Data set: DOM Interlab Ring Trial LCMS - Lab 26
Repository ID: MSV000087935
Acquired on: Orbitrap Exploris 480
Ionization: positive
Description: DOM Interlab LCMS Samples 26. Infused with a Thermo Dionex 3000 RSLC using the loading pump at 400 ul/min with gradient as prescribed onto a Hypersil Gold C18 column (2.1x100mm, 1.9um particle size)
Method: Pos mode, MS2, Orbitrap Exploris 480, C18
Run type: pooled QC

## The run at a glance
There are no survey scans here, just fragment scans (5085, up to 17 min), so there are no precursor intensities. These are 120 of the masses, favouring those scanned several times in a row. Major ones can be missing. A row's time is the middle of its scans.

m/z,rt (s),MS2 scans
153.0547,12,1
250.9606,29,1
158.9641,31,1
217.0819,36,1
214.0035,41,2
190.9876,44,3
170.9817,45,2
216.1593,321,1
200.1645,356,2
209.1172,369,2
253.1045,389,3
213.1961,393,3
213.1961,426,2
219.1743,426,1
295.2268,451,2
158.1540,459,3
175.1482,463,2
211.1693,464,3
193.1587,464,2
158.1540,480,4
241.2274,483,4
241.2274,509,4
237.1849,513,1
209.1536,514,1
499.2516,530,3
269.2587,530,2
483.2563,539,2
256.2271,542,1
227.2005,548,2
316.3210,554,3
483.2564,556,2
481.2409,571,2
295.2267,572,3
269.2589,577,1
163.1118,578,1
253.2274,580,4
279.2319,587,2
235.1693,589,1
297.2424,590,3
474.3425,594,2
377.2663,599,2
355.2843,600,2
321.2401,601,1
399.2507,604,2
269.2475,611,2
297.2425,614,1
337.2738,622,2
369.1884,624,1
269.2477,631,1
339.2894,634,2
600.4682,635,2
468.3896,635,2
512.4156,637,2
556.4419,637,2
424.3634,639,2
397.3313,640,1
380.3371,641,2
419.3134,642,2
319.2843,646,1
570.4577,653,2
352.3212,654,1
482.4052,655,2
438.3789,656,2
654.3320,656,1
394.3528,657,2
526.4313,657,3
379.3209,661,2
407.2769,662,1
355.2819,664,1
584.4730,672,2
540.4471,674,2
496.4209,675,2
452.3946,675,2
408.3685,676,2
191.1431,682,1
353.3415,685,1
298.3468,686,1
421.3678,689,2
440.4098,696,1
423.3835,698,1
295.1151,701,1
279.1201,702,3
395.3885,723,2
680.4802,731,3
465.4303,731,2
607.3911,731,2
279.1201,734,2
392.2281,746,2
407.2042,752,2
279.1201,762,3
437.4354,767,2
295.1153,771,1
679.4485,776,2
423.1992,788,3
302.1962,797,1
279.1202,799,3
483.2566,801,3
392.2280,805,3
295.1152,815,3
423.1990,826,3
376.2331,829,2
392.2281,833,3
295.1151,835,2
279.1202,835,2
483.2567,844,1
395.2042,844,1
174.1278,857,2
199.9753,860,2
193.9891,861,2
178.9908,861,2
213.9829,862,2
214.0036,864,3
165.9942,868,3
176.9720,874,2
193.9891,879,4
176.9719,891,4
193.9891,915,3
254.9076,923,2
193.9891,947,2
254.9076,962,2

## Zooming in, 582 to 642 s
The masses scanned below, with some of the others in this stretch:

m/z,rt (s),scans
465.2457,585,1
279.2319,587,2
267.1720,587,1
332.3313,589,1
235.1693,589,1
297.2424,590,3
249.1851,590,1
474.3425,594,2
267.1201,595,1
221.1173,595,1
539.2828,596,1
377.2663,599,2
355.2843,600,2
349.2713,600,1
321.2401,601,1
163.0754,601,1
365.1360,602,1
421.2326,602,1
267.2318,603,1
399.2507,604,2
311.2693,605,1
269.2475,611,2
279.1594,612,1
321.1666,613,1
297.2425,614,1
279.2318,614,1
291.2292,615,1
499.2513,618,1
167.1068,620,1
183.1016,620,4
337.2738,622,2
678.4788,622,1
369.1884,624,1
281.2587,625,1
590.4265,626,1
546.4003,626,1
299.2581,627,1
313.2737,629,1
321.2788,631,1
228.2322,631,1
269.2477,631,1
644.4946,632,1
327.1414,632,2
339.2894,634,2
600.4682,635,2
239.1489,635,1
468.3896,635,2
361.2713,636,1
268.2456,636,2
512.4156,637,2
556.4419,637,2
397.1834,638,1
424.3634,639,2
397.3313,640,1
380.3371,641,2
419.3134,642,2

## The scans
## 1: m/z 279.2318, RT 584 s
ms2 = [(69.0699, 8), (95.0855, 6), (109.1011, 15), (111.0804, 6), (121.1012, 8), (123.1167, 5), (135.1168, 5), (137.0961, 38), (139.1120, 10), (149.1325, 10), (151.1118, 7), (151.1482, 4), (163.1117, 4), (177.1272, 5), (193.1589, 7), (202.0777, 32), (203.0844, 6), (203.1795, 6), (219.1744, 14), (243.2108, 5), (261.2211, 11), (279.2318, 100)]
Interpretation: Ion formula C18H31O2+; adduct and structure open.
Annotated peaks: m/z 69.0699 C5H9+; m/z 95.0855 C7H11+; m/z 109.1011 C8H13+; m/z 111.0804 C7H11O+; m/z 121.1012 C9H13+; m/z 123.1167 C9H15+; m/z 135.1168 C10H15+; m/z 137.0961 C9H13O+; m/z 139.1120 C9H15O+; m/z 149.1325 C11H17+; m/z 151.1118 C10H15O+; m/z 151.1482 C11H19+; m/z 163.1117 C11H15O+; m/z 177.1272 C12H17O+; m/z 193.1589 C13H21O+; m/z 203.1795 C15H23+; m/z 219.1744 C15H23O+; m/z 243.2108 C18H27+; m/z 261.2211 C18H29O+; m/z 279.2318 precursor

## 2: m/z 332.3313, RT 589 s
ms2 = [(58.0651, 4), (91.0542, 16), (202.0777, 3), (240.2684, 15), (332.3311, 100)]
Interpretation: [M]+ of C23H42N: Benzyl-dimethyl-tetradecylammonium, CCCCCCCCCCCCCC[N+](C)(C)Cc1ccccc1, or an isomer much like it. Class: Benzene and substituted derivatives.
Annotated peaks: m/z 58.0651 C3H8N+; m/z 91.0542 C7H7+; m/z 240.2684 C16H34N+; m/z 332.3311 precursor

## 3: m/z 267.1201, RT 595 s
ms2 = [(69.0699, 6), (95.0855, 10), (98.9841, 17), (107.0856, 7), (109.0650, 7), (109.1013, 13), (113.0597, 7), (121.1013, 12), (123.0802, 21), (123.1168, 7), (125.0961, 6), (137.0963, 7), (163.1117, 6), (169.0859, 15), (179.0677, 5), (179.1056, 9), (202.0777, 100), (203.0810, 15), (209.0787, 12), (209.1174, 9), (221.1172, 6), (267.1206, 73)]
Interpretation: Best ion formula, uncertain: C12H20NaO5+.

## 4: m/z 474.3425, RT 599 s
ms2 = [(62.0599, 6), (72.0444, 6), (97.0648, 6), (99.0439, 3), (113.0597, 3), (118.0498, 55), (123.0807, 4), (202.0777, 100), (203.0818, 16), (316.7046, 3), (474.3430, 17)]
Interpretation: Low-mass fragments fit 118.0498 C4H8NO3+, 97.0648 C6H9O+, 72.0444 C3H6NO+, 62.0599 C2H8NO+.

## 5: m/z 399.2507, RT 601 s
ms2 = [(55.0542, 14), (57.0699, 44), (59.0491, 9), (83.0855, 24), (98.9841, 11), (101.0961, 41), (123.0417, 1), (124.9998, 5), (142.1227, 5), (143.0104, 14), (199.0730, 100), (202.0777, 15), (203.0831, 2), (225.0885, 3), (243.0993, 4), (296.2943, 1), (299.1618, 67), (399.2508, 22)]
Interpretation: [M+H]+ of C18H39O7P: Tri(butoxyethyl)phosphate, CCCCOCCOP(=O)(OCCOCCCC)OCCOCCCC. Class: Organic phosphoric acids and derivatives.
Candidates for C18H39O7P [M+H]+, with the chance of each: Tri(butoxyethyl)phosphate, CCCCOCCOP(=O)(OCCOCCCC)OCCOCCCC, p=0.97; other, p=0.03
Annotated peaks: m/z 55.0542 C4H7+; m/z 57.0699 C4H9+ from *CCCC; m/z 59.0491 C3H7O+; m/z 83.0855 C6H11+; m/z 98.9841 H4O4P+; m/z 101.0961 C6H13O+ from *CCOCCCC; m/z 124.9998 C2H6O4P+; m/z 143.0104 C2H8O5P+; m/z 199.0730 C6H16O5P+; m/z 243.0993 C8H20O6P+; m/z 299.1618 C12H28O6P+ from *OP(=O)(OCCOCCCC)OCCOCCCC; m/z 399.2508 precursor

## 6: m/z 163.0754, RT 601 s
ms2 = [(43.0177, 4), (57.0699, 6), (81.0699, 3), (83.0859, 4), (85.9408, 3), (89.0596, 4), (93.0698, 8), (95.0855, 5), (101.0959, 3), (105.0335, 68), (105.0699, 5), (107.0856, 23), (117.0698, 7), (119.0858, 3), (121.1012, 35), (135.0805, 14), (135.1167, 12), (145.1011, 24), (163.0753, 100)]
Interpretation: Ion formula C10H11O2+; adduct and structure open.
Candidates for C10H10O2 [M+H]+, with the chance of each: Allyl benzoate, C=CCOC(=O)c1ccccc1, p=0.20; Benzoylacetone, CC(=O)CC(=O)c1ccccc1, p=0.10; cyclopropyl benzoate, O=C(OC1CC1)c1ccccc1, p=0.06; other, p=0.64
Annotated peaks: m/z 43.0177 C2H3O+; m/z 81.0699 C6H9+; m/z 93.0698 C7H9+; m/z 105.0335 C7H5O+; m/z 105.0699 C8H9+; m/z 107.0856 C8H11+; m/z 117.0698 C9H9+; m/z 119.0858 C9H11+; m/z 135.0805 C9H11O+; m/z 163.0753 precursor

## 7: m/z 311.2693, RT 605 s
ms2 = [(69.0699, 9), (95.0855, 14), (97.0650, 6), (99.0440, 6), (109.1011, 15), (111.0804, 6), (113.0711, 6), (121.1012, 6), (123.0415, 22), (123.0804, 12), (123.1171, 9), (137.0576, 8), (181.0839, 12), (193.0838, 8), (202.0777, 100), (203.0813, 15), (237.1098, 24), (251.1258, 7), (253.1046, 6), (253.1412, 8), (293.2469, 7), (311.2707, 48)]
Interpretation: Low-mass fragments fit 123.1171 C9H15+, 121.1012 C9H13+, 113.0711 C5H9N2O+, 111.0804 C7H11O+, 109.1011 C8H13+, 99.0440 C5H7O2+, 97.0650 C6H9O+, 95.0855 C7H11+, 69.0699 C5H9+.

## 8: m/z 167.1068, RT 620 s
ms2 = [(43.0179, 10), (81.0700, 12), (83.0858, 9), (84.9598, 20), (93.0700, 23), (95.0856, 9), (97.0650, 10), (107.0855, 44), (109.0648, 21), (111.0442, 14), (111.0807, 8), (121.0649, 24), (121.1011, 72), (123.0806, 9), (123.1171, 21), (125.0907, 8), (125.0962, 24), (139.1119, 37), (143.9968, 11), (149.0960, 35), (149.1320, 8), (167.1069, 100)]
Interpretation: Ion formula C10H15O2+; adduct and structure open.
Annotated peaks: m/z 43.0179 C2H3O+; m/z 81.0700 C6H9+; m/z 83.0858 C6H11+; m/z 93.0700 C7H9+; m/z 95.0856 C7H11+; m/z 97.0650 C6H9O+; m/z 107.0855 C8H11+; m/z 109.0648 C7H9O+; m/z 111.0442 C6H7O2+; m/z 111.0807 C7H11O+; m/z 121.0649 C8H9O+; m/z 121.1011 C9H13+; m/z 123.1171 C9H15+; m/z 125.0962 C8H13O+; m/z 139.1119 C9H15O+; m/z 149.0960 C10H13O+; m/z 167.1069 precursor

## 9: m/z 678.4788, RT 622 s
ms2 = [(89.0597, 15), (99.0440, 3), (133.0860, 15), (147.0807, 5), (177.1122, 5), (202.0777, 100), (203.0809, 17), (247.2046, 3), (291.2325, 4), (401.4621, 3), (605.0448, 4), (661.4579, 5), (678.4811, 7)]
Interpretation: Ion C35H68NO11+, likely [M+NH4]+ of C35H64O11; structure open.
Candidates for C35H64O11 [M+NH4]+, with the chance of each: CCCCCCCCCc1ccc(OCCOCCOCCOCCOCCOCCOCCOCCOCCOCCO)cc1, p=0.17; CCCCCCC(C)(C)c1ccc(OCCOCCOCCOCCOCCOCCOCCOCCOCCOCCO)cc1, p=0.04; other, p=0.79
Annotated peaks: m/z 89.0597 C4H9O2+; m/z 133.0860 C6H13O3+; m/z 147.0807 C10H11O+; m/z 177.1122 C8H17O4+; m/z 291.2325 C19H31O2+; m/z 678.4811 precursor

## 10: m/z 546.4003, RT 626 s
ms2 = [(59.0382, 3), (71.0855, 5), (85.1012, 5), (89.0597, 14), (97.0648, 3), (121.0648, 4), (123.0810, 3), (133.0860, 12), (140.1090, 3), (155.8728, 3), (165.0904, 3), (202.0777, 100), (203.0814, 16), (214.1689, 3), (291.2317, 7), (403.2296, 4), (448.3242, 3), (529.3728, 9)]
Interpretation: Ion C29H56NO8+, likely [M+NH4]+ of C29H52O8; structure open.
Candidates for C29H52O8 [M+NH4]+, with the chance of each: CCCCCCC(C)(C)c1ccc(OCCOCCOCCOCCOCCOCCOCCO)cc1, p=0.10; CCCCCCCCCc1ccc(OCCOCCOCCOCCOCCOCCOCCO)cc1, p=0.10; other, p=0.80
Annotated peaks: m/z 71.0855 C5H11+; m/z 85.1012 C6H13+; m/z 291.2317 C19H31O2+; m/z 529.3728 C29H53O8+

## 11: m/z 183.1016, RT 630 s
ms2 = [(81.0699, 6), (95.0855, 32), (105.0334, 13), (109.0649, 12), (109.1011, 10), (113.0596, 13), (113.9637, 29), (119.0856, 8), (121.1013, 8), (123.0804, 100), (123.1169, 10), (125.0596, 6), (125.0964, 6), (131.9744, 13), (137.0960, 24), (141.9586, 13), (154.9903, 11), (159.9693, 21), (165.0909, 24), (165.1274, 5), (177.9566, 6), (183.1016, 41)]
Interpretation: Ion C10H15O3+, likely [M+H]+ of C10H14O3; structure open.
Annotated peaks: m/z 81.0699 C6H9+; m/z 95.0855 C7H11+; m/z 105.0334 C7H5O+; m/z 109.0649 C7H9O+; m/z 109.1011 C8H13+; m/z 113.0596 C6H9O2+; m/z 119.0856 C9H11+; m/z 121.1013 C9H13+; m/z 125.0596 C7H9O2+; m/z 125.0964 C8H13O+; m/z 137.0960 C9H13O+; m/z 165.0909 C10H13O2+; m/z 183.1016 precursor

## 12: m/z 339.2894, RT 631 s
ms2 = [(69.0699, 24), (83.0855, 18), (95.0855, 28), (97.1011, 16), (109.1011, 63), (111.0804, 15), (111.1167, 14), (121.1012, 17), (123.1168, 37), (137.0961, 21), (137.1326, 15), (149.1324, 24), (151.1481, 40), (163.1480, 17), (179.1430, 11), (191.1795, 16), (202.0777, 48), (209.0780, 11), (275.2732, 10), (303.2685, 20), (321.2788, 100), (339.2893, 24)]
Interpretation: Ion formula C21H39O3+; adduct and structure open.
Annotated peaks: m/z 69.0699 C5H9+; m/z 83.0855 C6H11+; m/z 95.0855 C7H11+; m/z 97.1011 C7H13+; m/z 109.1011 C8H13+; m/z 111.0804 C7H11O+; m/z 111.1167 C8H15+; m/z 121.1012 C9H13+; m/z 123.1168 C9H15+; m/z 137.0961 C9H13O+; m/z 137.1326 C10H17+; m/z 149.1324 C11H17+; m/z 151.1481 C11H19+; m/z 163.1480 C12H19+; m/z 179.1430 C12H19O+; m/z 191.1795 C14H23+; m/z 275.2732 C20H35+; m/z 303.2685 C21H35O+; m/z 321.2788 C21H37O2+; m/z 339.2893 precursor

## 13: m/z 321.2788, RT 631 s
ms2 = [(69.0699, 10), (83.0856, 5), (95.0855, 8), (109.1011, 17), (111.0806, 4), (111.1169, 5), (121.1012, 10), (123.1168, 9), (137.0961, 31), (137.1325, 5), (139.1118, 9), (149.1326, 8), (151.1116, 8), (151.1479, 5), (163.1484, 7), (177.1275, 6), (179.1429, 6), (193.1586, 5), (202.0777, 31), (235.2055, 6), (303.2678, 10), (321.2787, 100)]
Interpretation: Ion formula C21H37O2+; adduct and structure open.
Annotated peaks: m/z 69.0699 C5H9+; m/z 83.0856 C6H11+; m/z 95.0855 C7H11+; m/z 109.1011 C8H13+; m/z 111.0806 C7H11O+; m/z 111.1169 C8H15+; m/z 121.1012 C9H13+; m/z 123.1168 C9H15+; m/z 137.0961 C9H13O+; m/z 137.1325 C10H17+; m/z 139.1118 C9H15O+; m/z 149.1326 C11H17+; m/z 151.1116 C10H15O+; m/z 151.1479 C11H19+; m/z 163.1484 C12H19+; m/z 177.1275 C12H17O+; m/z 179.1429 C12H19O+; m/z 193.1586 C13H21O+; m/z 235.2055 C16H27O+; m/z 303.2678 C21H35O+; m/z 321.2787 precursor

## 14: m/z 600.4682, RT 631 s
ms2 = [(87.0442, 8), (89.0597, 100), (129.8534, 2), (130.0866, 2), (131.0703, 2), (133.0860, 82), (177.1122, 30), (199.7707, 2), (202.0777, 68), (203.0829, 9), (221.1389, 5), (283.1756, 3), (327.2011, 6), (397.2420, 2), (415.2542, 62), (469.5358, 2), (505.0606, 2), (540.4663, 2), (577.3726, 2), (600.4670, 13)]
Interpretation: [M+NH4]+ of C30H62O10; a weak lead is Polidocanol, CCCCCCCCCCCCOCCOCCOCCOCCOCCOCCOCCOCCOCCO or something close to it. Class: Organooxygen compounds.
Annotated peaks: m/z 87.0442 C4H7O2+; m/z 89.0597 C4H9O2+; m/z 133.0860 C6H13O3+; m/z 177.1122 C8H17O4+; m/z 221.1389 C10H21O5+; m/z 327.2011 C14H31O8+; m/z 415.2542 C18H39O10+; m/z 600.4670 precursor

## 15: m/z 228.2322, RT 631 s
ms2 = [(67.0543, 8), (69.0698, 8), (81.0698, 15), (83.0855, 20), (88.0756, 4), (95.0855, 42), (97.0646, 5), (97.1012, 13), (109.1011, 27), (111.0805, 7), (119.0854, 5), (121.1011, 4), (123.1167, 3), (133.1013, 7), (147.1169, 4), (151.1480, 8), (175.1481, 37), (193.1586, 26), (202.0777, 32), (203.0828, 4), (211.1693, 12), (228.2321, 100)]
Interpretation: Ion formula C14H30NO+; adduct and structure open.
Annotated peaks: m/z 67.0543 C5H7+; m/z 69.0698 C5H9+; m/z 81.0698 C6H9+; m/z 83.0855 C6H11+; m/z 88.0756 C4H10NO+; m/z 95.0855 C7H11+; m/z 97.0646 C6H9O+; m/z 97.1012 C7H13+; m/z 109.1011 C8H13+; m/z 111.0805 C7H11O+; m/z 121.1011 C9H13+; m/z 123.1167 C9H15+; m/z 151.1480 C11H19+; m/z 228.2321 precursor

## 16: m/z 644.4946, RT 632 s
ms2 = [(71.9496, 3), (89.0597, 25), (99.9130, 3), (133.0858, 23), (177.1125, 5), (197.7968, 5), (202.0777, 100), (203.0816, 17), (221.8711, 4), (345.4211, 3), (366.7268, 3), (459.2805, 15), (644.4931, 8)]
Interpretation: Ion formula C32H70NO11+; adduct and structure open.

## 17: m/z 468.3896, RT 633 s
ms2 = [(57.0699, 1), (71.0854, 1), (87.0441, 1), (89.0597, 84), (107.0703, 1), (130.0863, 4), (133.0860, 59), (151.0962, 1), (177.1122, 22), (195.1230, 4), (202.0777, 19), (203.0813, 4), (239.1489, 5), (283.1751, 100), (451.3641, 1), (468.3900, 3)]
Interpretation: Ion C24H54NO7+, likely [M+NH4]+ of C24H50O7; structure open. Class: Organooxygen compounds.
Candidates for C24H50O7 [M+NH4]+, with the chance of each: Hexaethylene glycol monododecyl ether, CCCCCCCCCCCCOCCOCCOCCOCCOCCOCCO, p=0.38; CCCCCCCCCCC(C)OCCOCCOCCOCCOCCOCCO (in silico), p=0.05; other, p=0.57
Annotated peaks: m/z 195.1230 C8H19O5+; m/z 239.1489 C10H23O6+; m/z 283.1751 C12H27O7+; m/z 468.3900 precursor

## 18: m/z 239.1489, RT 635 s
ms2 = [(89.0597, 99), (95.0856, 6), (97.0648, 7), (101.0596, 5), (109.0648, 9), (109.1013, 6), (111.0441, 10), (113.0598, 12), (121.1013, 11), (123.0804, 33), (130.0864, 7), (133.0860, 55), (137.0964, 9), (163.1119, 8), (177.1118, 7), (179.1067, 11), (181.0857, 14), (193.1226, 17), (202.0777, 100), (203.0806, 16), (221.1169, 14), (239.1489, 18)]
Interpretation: Ion formula C10H23O6+; adduct and structure open. May be an in-source fragment.
Annotated peaks: m/z 89.0597 C4H9O2+; m/z 95.0856 C7H11+; m/z 97.0648 C6H9O+; m/z 101.0596 C5H9O2+; m/z 109.0648 C7H9O+; m/z 109.1013 C8H13+; m/z 111.0441 C6H7O2+; m/z 113.0598 C6H9O2+; m/z 121.1013 C9H13+; m/z 133.0860 C6H13O3+; m/z 137.0964 C9H13O+; m/z 177.1118 C8H17O4+; m/z 239.1489 precursor

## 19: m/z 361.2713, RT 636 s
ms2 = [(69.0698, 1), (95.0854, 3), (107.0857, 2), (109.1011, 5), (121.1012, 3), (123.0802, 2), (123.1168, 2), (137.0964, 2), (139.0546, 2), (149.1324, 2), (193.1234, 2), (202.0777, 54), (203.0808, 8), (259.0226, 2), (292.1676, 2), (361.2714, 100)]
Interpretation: Ion formula C21H38NaO3+; adduct and structure open. Another ion of the same compound would help confirm this.

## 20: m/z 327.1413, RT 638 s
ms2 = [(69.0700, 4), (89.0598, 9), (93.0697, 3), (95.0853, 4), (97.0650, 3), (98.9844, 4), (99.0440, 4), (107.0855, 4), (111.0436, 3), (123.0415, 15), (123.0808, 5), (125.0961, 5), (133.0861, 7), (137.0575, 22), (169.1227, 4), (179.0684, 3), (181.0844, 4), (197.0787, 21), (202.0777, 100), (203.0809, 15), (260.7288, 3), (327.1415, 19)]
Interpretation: Best ion formula, uncertain: C14H24NaO7+.

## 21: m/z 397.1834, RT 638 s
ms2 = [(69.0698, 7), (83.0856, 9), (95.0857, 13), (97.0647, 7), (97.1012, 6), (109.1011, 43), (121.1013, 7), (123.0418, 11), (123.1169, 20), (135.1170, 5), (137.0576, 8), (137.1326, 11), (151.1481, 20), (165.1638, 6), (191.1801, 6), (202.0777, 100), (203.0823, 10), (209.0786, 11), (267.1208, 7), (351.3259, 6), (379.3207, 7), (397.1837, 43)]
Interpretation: Best ion formula, uncertain: C18H30NaO8+. A better scan would help confirm this.
Annotated peaks: m/z 69.0698 C5H9+; m/z 83.0856 C6H11+; m/z 95.0857 C7H11+; m/z 97.0647 C6H9O+; m/z 97.1012 C7H13+; m/z 109.1011 C8H13+; m/z 121.1013 C9H13+; m/z 123.0418 C5H8NaO2+; m/z 123.1169 C9H15+; m/z 135.1170 C10H15+; m/z 137.0576 C6H10NaO2+; m/z 137.1326 C10H17+; m/z 151.1481 C11H19+; m/z 165.1638 C12H21+; m/z 191.1801 C14H23+; m/z 209.0786 C9H14NaO4+; m/z 267.1208 C12H20NaO5+; m/z 397.1837 precursor

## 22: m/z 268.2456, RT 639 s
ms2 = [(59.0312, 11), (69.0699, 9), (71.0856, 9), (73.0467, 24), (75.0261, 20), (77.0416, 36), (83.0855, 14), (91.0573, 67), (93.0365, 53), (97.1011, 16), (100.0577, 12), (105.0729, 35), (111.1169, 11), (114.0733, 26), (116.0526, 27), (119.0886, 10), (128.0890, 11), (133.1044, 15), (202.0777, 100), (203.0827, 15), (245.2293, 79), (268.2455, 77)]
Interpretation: No annotation.

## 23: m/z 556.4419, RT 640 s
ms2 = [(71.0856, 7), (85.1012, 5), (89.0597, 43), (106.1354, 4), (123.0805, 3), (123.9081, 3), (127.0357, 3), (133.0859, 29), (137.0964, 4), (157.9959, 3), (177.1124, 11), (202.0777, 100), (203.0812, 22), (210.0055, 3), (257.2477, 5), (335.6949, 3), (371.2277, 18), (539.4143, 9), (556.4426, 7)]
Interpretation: Ion formula C28H62NO9+; adduct and structure open.

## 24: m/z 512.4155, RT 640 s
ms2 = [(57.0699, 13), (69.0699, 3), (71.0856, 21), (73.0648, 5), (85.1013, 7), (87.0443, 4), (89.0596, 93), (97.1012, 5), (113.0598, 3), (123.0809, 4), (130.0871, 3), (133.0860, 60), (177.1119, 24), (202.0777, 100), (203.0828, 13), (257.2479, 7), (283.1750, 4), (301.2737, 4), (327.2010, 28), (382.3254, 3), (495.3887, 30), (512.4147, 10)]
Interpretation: Ion formula C26H58NO8+; adduct and structure open. Class: Organooxygen compounds.
Annotated peaks: m/z 57.0699 C4H9+; m/z 71.0856 C5H11+; m/z 73.0648 C4H9O+; m/z 85.1013 C6H13+; m/z 89.0596 C4H9O2+; m/z 97.1012 C7H13+; m/z 133.0860 C6H13O3+; m/z 177.1119 C8H17O4+; m/z 257.2479 C16H33O2+; m/z 327.2010 C14H31O8+; m/z 495.3887 C26H55O8+; m/z 512.4147 precursor

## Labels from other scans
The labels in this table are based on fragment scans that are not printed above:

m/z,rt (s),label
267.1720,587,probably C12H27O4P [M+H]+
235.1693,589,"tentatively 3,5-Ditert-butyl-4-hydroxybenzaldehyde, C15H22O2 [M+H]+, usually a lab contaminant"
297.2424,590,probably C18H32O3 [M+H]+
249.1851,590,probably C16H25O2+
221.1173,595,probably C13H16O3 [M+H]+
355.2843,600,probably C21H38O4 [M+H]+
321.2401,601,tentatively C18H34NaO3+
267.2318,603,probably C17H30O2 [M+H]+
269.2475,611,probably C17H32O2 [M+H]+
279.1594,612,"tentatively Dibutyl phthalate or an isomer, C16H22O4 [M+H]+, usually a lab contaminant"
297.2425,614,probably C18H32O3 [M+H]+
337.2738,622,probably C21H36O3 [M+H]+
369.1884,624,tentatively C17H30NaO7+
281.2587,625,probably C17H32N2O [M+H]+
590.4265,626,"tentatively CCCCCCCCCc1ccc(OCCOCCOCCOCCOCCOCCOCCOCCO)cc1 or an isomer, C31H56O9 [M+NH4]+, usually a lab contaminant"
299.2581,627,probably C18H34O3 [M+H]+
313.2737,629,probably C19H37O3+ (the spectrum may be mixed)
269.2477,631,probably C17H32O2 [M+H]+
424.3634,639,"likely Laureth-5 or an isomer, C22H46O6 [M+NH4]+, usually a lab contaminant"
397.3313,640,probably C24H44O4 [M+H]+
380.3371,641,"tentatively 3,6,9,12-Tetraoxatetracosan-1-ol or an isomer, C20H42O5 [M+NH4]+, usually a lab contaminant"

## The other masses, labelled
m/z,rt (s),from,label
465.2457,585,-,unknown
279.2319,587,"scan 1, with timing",probably [M+H-H2O]+ of the molecule that gives 297.2424 (C18H32O3)
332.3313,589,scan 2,"Benzyl-dimethyl-tetradecylammonium or an isomer, C23H42N [M]+, usually a lab contaminant"
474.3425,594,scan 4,unknown
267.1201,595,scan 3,tentatively C12H20NaO5+
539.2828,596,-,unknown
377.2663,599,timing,probably [M+Na]+ of the molecule that gives 355.2843 (C21H38O4)
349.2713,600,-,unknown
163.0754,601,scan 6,C10H11O2+
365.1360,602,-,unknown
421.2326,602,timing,"probably [M+Na]+ of the molecule that gives 399.2507 (Tri(butoxyethyl)phosphate), usually a lab contaminant"
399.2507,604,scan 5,"Tri(butoxyethyl)phosphate, C18H39O7P [M+H]+, usually a lab contaminant"
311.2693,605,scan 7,unknown
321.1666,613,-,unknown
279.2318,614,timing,probably [M+H-H2O]+ of the molecule that gives 297.2425 (C18H32O3)
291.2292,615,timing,probably [M+Na]+ of the molecule that gives 269.2475 (C17H32O2)
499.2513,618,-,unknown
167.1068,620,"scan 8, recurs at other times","C10H15O2+ (perhaps background, or a peak's tail)"
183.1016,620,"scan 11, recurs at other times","probably C10H14O3 [M+H]+ (perhaps background, or a peak's tail)"
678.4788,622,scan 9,probably C35H64O11 [M+NH4]+
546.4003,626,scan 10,probably C29H52O8 [M+NH4]+
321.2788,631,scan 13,C21H37O2+
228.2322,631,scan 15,C14H30NO+
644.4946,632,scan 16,"probably C32H70NO11+, in a PEG-type series, so probably a contaminant"
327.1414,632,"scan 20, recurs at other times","tentatively C14H24NaO7+ (perhaps background, or a peak's tail)"
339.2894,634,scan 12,C21H39O3+
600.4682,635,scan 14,"tentatively Polidocanol or an isomer, C30H62O10 [M+NH4]+, usually a lab contaminant"
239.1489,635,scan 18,C10H23O6+
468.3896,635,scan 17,"probably C24H50O7 [M+NH4]+, in a PEG-type series, so probably a contaminant"
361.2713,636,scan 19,probably C21H38NaO3+
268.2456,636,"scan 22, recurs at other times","unknown (perhaps background, or a peak's tail)"
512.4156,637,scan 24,"C26H58NO8+, in a PEG-type series, so probably a contaminant"
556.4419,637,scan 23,"probably C28H62NO9+, in a PEG-type series, so probably a contaminant"
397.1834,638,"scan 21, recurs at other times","tentatively C18H30NaO8+ (perhaps background, or a peak's tail)"
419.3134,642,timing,probably [M+Na]+ of the molecule that gives 397.3313 (C24H44O4)

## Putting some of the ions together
- At 590 s, 2 masses probably come from one molecule, C18H32O3: 297.2424 [M+H]+ and 279.2319 [M+H-H2O]+.
- At 600 s, 2 masses probably come from one molecule, C21H38O4: 355.2843 [M+H]+ and 377.2663 [M+Na]+.
- At 604 s, 2 masses probably come from one molecule, Tri(butoxyethyl)phosphate (C18H39O7P), usually a lab contaminant: 399.2507 [M+H]+ and 421.2326 [M+Na]+.
- At 611 s, 2 masses probably come from one molecule, C17H32O2: 269.2475 [M+H]+ and 291.2292 [M+Na]+.
- At 614 s, 2 masses probably come from one molecule, C18H32O3: 297.2425 [M+H]+ and 279.2318 [M+H-H2O]+.
- At 640 s, 2 masses probably come from one molecule, C24H44O4: 397.3313 [M+H]+ and 419.3134 [M+Na]+.